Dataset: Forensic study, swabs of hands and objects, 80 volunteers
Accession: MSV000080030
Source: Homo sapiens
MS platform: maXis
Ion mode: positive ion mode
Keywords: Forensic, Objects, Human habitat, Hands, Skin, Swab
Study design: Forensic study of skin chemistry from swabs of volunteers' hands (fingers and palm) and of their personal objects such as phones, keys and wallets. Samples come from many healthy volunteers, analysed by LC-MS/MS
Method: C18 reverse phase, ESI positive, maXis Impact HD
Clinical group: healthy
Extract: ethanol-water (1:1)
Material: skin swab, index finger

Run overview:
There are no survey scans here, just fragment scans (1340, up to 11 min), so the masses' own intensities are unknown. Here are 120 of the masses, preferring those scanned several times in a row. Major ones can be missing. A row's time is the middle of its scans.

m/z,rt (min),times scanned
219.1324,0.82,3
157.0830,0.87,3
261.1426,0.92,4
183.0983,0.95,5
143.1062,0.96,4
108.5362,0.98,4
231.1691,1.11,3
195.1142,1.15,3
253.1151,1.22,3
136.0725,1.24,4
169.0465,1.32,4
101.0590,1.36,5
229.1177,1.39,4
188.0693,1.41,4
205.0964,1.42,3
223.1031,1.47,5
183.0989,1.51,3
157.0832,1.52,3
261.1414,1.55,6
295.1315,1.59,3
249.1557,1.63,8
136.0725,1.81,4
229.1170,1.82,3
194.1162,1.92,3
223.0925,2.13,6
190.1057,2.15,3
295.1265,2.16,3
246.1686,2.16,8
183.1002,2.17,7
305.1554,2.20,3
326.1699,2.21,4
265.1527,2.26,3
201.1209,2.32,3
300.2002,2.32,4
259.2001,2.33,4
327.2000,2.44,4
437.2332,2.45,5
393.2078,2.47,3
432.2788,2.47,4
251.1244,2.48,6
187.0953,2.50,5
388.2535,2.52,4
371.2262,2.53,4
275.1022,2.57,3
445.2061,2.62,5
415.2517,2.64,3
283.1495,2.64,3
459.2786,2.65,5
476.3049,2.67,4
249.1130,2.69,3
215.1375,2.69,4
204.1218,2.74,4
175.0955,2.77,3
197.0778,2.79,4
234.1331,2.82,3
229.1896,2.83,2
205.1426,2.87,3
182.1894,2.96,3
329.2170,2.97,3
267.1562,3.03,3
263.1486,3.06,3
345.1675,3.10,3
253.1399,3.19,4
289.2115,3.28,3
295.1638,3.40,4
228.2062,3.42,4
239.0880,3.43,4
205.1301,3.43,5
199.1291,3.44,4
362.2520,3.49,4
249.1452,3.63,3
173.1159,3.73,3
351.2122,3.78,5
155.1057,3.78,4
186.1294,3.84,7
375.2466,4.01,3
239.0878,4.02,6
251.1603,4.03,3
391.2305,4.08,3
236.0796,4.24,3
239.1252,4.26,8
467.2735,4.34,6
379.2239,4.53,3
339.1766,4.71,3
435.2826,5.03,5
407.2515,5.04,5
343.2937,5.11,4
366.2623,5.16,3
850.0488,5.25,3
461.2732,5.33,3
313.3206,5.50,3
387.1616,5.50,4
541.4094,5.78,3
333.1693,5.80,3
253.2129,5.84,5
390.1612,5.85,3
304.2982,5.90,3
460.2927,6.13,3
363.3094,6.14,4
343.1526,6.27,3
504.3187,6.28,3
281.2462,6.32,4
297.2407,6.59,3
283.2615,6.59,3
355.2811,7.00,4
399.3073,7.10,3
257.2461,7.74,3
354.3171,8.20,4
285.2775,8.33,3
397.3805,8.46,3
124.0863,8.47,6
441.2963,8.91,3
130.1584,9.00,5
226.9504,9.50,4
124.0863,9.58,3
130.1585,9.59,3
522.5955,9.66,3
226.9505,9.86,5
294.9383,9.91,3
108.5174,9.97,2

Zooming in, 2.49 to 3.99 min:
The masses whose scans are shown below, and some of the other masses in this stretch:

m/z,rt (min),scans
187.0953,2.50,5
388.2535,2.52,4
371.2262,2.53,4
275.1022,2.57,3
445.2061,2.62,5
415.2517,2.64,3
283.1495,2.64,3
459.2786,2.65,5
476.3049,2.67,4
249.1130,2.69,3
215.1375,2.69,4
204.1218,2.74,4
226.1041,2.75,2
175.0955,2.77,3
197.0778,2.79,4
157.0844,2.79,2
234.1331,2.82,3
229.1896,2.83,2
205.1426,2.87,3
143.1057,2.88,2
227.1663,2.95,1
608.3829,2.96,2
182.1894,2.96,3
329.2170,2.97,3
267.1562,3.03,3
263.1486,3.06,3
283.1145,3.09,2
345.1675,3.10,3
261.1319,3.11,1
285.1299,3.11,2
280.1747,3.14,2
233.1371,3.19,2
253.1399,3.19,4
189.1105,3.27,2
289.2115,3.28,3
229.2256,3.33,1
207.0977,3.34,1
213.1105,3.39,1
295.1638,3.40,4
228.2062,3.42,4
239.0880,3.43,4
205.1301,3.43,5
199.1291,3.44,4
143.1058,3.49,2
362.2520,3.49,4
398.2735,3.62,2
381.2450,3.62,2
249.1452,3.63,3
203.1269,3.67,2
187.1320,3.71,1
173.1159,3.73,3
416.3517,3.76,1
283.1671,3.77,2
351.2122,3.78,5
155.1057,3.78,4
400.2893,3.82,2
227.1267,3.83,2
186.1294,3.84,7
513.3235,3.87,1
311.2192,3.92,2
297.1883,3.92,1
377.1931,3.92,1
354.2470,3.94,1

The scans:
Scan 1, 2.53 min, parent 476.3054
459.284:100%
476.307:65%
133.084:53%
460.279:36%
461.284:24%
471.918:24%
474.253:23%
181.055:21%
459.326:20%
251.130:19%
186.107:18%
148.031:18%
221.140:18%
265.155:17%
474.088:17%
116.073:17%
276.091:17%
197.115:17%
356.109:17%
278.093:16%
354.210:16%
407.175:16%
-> Best ion formula, uncertain: C20H46NO11+. This scan alone may not settle the call. Much of the strong signal is not assigned to this ion.

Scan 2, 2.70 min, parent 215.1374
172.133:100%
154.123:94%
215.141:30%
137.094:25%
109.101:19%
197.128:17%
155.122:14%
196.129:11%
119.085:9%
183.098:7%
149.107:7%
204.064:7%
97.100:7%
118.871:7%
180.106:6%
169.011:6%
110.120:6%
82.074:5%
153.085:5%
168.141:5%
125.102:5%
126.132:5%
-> Likely formula C10H18N2O3 ([M+H]+, ion C10H19N2O3+).
Possible structures for C10H18N2O3 [M+H]+ (probability): 37% Dethiobiotin, CC1NC(=O)NC1CCCCCC(=O)O; 16% 2-[1-[(carbamoylamino)methyl]cyclohexyl]acetic acid, NC(=O)NCC1(CC(=O)O)CCCCC1; 47% other
Assigned peaks: 215.141: C10H19N2O3+ precursor; 197.128: C10H17N2O2+; 172.133: C9H18NO2+; 154.123: C9H16NO+; 149.107: C9H13N2+; 119.085: C9H11+; 109.101: C8H13+; 97.100: C7H13+

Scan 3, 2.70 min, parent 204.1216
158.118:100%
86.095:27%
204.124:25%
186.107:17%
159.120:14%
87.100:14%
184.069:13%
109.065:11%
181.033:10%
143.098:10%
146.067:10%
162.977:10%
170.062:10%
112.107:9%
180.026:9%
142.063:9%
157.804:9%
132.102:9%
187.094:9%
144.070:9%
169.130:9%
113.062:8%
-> Composition C9H18NO4+; not identified further. Class: Carboxylic acids and derivatives.
Assigned peaks: 204.124: C9H18NO4+ precursor; 158.118: C8H16NO2+; 132.102: C6H14NO2+; 109.065: C7H9O+

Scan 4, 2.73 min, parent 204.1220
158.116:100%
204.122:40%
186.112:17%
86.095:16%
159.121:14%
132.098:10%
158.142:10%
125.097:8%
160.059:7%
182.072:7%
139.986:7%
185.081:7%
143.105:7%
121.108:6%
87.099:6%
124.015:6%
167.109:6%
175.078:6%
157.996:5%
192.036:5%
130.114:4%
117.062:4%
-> Composition C9H18NO4+; not identified further.
Assigned peaks: 204.122: C9H18NO4+ precursor; 186.112: C9H16NO3+; 160.059: C6H10NO4+; 158.116: C8H16NO2+

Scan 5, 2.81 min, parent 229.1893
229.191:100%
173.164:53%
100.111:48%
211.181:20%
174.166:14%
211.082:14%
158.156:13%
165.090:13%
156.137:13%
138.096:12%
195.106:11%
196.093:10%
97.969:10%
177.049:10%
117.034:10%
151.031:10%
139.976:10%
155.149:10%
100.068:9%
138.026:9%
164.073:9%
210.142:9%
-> Best ion formula, uncertain: C12H25N2O2+.

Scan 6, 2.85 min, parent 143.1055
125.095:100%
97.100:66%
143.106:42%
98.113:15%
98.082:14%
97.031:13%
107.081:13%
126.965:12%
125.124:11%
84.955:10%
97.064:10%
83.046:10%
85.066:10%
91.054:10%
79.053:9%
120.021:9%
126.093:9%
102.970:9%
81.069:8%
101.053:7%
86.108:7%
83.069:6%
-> Composition C8H15O2+; not identified further. May be an in-source fragment.
Assigned peaks: 143.106: C8H15O2+ precursor; 125.095: C8H13O+; 97.100: C7H13+; 97.064: C6H9O+; 91.054: C7H7+; 81.069: C6H9+; 79.053: C6H7+

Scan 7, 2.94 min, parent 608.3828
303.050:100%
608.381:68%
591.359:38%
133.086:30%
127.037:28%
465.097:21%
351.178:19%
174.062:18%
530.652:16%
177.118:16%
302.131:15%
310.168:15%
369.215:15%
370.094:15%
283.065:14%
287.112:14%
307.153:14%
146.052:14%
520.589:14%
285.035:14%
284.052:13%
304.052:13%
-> Best ion formula, uncertain: C26H58NO14+. This scan alone may not settle the call.

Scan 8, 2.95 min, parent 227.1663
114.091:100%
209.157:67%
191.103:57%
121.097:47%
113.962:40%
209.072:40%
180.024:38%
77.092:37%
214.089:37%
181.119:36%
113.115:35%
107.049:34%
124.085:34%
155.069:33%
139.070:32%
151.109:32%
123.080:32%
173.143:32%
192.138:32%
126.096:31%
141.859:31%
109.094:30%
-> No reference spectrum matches. Formula: undetermined.

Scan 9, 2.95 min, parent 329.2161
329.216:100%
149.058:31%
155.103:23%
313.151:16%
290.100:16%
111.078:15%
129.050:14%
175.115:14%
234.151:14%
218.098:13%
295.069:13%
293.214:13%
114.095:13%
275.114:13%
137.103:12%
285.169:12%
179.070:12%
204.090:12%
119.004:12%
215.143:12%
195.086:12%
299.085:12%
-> Best ion formula, uncertain: C15H29N4O4+. The call may need more than this one scan.

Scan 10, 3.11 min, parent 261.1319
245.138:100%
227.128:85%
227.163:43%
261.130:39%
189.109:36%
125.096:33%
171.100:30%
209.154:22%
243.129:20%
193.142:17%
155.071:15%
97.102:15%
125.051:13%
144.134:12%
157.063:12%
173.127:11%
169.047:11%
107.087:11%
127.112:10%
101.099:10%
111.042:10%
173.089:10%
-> Best ion formula, uncertain: C12H21O6+.

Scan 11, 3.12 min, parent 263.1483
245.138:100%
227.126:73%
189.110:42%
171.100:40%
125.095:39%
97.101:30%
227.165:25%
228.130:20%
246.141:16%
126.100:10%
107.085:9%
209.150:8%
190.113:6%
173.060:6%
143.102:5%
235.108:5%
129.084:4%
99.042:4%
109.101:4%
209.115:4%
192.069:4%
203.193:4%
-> Likely formula C12H22O6 ([M+H]+, ion C12H23O6+).
Assigned peaks: 245.138: C12H21O5+; 227.126: C12H19O4+; 189.110: C9H17O4+; 171.100: C9H15O3+; 125.095: C8H13O+; 109.101: C8H13+; 107.085: C8H11+; 97.101: C7H13+

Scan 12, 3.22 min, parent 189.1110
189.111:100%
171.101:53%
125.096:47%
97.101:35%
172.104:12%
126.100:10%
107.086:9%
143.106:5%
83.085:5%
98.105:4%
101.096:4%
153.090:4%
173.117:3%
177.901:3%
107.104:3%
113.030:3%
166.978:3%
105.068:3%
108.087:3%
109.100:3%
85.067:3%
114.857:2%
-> Tentative: Azelaic acid (C9H16O4, [M+H]+), O=C(O)CCCCCCCC(=O)O, or a close isomer. Shorthand FA 9:1;O2.
Assigned peaks: 189.111: C9H17O4+ precursor; 171.101: C9H15O3+; 153.090: C9H13O2+; 143.106: C8H15O2+; 125.096: C8H13O+; 107.086: C8H11+; 101.096: C6H13O+; 97.101: C7H13+; 83.085: C6H11+

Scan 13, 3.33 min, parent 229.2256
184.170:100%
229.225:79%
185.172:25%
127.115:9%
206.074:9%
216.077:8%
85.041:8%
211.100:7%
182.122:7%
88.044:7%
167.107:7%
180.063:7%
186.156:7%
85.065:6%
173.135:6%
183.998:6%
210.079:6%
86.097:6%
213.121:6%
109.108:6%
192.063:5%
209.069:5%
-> [M+H]+ of C13H28N2O; best candidate, uncertain: N-[3-(dimethylamino)propyl]octanamide, CCCCCCCC(=O)NCCCN(C)C. This scan alone may not settle the call.
Possible structures for C13H28N2O [M+H]+ (probability): 66% N-[3-(dimethylamino)propyl]octanamide, CCCCCCCC(=O)NCCCN(C)C; 34% other
Assigned peaks: 229.225: C13H29N2O+ precursor; 184.170: C11H22NO+; 86.097: C5H12N+; 85.065: C5H9O+

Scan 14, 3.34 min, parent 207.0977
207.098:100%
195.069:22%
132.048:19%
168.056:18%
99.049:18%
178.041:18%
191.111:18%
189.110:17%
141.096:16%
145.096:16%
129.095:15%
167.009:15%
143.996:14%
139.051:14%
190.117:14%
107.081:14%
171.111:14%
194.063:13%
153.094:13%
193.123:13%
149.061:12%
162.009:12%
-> Best ion formula, uncertain: C10H16NaO3+. This ion alone may not settle the call. Much of the strong signal is not assigned to this ion.

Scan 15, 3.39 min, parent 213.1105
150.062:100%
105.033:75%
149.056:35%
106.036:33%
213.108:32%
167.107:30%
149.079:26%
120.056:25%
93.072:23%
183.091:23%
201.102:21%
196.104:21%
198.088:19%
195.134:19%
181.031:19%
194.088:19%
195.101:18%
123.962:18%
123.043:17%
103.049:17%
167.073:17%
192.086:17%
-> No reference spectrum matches. Formula: undetermined. Losses from the precursor: H2O to 195.101.

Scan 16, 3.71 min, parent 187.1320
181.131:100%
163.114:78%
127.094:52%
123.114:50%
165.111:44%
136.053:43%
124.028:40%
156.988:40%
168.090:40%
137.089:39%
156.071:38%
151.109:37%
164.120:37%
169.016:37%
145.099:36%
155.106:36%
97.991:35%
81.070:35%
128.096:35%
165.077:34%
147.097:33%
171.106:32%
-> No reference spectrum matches. Formula: undetermined. Losses from the precursor: CH4O to 155.106. Small ions: 81.070 C6H9+.

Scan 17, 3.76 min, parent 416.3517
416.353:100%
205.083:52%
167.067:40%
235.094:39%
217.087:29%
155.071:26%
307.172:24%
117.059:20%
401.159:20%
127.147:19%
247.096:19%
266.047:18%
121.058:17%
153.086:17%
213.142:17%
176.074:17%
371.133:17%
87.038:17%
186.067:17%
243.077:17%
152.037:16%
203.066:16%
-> Best ion formula, uncertain: C27H46NO2+. Much of the strong signal is not assigned to this ion.

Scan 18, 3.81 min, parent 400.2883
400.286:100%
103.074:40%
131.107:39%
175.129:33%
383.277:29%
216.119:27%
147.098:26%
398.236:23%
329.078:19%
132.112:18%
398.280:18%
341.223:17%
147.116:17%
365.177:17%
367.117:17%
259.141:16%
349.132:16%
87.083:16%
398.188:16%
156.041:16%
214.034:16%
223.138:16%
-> Best ion formula, uncertain: C18H42NO8+. Much of the strong signal is not assigned to this ion.

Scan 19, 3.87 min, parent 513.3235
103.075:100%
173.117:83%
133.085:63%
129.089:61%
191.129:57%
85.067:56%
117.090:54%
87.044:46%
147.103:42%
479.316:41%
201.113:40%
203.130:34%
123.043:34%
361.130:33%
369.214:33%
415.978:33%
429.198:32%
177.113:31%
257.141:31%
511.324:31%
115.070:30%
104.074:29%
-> Best ion formula, uncertain: C24H49O11+. This scan alone may not settle the call.

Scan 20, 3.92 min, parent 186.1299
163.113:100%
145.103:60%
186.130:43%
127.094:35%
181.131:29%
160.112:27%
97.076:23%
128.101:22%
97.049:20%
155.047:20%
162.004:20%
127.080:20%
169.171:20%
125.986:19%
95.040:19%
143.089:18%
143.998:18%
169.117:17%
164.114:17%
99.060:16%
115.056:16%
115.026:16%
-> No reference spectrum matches. Formula: undetermined.

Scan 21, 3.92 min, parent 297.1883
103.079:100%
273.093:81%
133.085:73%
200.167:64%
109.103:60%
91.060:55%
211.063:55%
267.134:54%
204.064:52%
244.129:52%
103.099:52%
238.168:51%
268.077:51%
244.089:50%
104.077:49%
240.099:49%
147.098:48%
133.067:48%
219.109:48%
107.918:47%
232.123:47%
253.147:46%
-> Best ion formula, uncertain: C13H29O7+. This scan alone may not settle the call. Much of the strong signal is not assigned to this ion.

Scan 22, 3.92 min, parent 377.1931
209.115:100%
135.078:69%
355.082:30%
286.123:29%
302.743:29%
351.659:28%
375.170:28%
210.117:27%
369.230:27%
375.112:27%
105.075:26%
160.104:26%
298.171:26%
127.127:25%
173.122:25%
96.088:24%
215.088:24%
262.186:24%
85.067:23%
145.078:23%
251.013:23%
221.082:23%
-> Best ion formula, uncertain: C21H29O6+. This scan alone may not settle the call. Much of the strong signal is not assigned to this ion.

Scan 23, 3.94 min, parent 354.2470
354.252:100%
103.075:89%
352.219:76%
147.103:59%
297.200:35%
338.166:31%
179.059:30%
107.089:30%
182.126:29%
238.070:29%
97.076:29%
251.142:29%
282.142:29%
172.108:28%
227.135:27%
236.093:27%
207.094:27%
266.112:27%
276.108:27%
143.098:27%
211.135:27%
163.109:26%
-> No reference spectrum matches. Formula: undetermined. Small ions: 103.075 C5H11O2+, 97.076 C5H9N2+.

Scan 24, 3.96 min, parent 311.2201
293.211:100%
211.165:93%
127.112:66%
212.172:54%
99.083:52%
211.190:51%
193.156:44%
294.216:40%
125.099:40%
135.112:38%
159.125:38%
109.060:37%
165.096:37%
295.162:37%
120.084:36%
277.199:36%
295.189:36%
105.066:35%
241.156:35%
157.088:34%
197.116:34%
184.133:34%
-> Composition C18H31O4+; not identified further. This scan alone may not settle the call. Much of the strong signal is not assigned to this ion.

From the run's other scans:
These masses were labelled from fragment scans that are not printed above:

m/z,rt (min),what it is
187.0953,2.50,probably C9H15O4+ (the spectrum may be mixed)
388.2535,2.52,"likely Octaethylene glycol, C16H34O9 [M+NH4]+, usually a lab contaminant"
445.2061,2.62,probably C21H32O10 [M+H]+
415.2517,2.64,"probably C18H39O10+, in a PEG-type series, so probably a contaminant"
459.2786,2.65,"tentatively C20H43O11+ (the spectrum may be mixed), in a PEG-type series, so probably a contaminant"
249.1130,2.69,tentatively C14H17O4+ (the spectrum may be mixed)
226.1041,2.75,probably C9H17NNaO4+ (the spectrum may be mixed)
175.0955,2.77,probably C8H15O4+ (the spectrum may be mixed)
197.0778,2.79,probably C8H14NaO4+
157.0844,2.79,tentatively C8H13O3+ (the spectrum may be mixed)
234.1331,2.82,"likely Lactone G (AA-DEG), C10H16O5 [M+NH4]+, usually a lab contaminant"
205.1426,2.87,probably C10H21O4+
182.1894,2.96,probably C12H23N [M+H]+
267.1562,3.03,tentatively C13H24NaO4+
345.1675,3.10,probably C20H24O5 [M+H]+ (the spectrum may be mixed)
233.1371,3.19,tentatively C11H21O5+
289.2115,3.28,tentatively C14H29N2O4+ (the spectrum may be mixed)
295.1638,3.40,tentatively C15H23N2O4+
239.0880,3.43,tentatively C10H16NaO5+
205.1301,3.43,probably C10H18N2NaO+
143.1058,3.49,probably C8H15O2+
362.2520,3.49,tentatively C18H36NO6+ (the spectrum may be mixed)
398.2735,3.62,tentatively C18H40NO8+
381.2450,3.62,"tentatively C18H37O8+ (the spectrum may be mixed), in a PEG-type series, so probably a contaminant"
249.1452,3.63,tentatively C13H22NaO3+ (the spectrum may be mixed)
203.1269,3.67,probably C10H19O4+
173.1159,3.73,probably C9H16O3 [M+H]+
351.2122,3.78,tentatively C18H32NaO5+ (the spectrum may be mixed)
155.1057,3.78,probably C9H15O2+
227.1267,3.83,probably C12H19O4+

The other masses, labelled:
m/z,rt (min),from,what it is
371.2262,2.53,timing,"probably [M+H]+ of the molecule that gives 388.2535 (likely Octaethylene glycol), usually a lab contaminant"
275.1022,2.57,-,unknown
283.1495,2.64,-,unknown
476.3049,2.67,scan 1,"tentatively C20H46NO11+ (the spectrum may be mixed), in a PEG-type series, so probably a contaminant"
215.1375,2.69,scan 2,probably C10H18N2O3 [M+H]+
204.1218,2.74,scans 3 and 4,C9H18NO4+
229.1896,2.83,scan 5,tentatively C12H25N2O2+
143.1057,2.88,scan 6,C8H15O2+
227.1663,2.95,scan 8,unknown
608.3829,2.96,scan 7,tentatively C26H58NO14+
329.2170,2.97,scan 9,tentatively C15H29N4O4+
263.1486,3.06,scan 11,probably C12H22O6 [M+H]+
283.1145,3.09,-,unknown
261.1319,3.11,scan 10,tentatively C12H21O6+
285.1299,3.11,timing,probably [M+Na]+ of the molecule that gives 263.1486 (C12H22O6)
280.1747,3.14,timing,probably [M+NH4]+ of the molecule that gives 263.1486 (C12H22O6)
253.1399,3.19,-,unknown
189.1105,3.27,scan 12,"tentatively Azelaic acid or an isomer, C9H16O4 [M+H]+"
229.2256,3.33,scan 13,"tentatively N-[3-(dimethylamino)propyl]octanamide, C13H28N2O [M+H]+, usually a lab contaminant"
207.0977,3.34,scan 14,tentatively C10H16NaO3+ (the spectrum may be mixed)
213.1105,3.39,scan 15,unknown
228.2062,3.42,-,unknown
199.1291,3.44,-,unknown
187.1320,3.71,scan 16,unknown
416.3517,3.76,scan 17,tentatively C27H46NO2+ (the spectrum may be mixed)
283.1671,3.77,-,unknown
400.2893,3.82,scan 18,tentatively C18H42NO8+ (the spectrum may be mixed)
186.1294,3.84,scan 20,unknown
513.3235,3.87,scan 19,"tentatively C24H49O11+, in a PEG-type series, so probably a contaminant"
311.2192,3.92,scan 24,probably C18H31O4+ (the spectrum may be mixed)
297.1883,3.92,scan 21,tentatively C13H29O7+ (the spectrum may be mixed)
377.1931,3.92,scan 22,tentatively C21H29O6+ (the spectrum may be mixed)
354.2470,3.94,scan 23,unknown

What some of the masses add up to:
- At 2.52 min, 2 masses probably come from one molecule, likely Octaethylene glycol (C16H34O9), usually a lab contaminant: 388.2535 [M+NH4]+ and 371.2262 [M+H]+.
- At 3.06 min, 3 masses probably come from one molecule, C12H22O6: 263.1486 [M+H]+, 285.1299 [M+Na]+ and 280.1747 [M+NH4]+.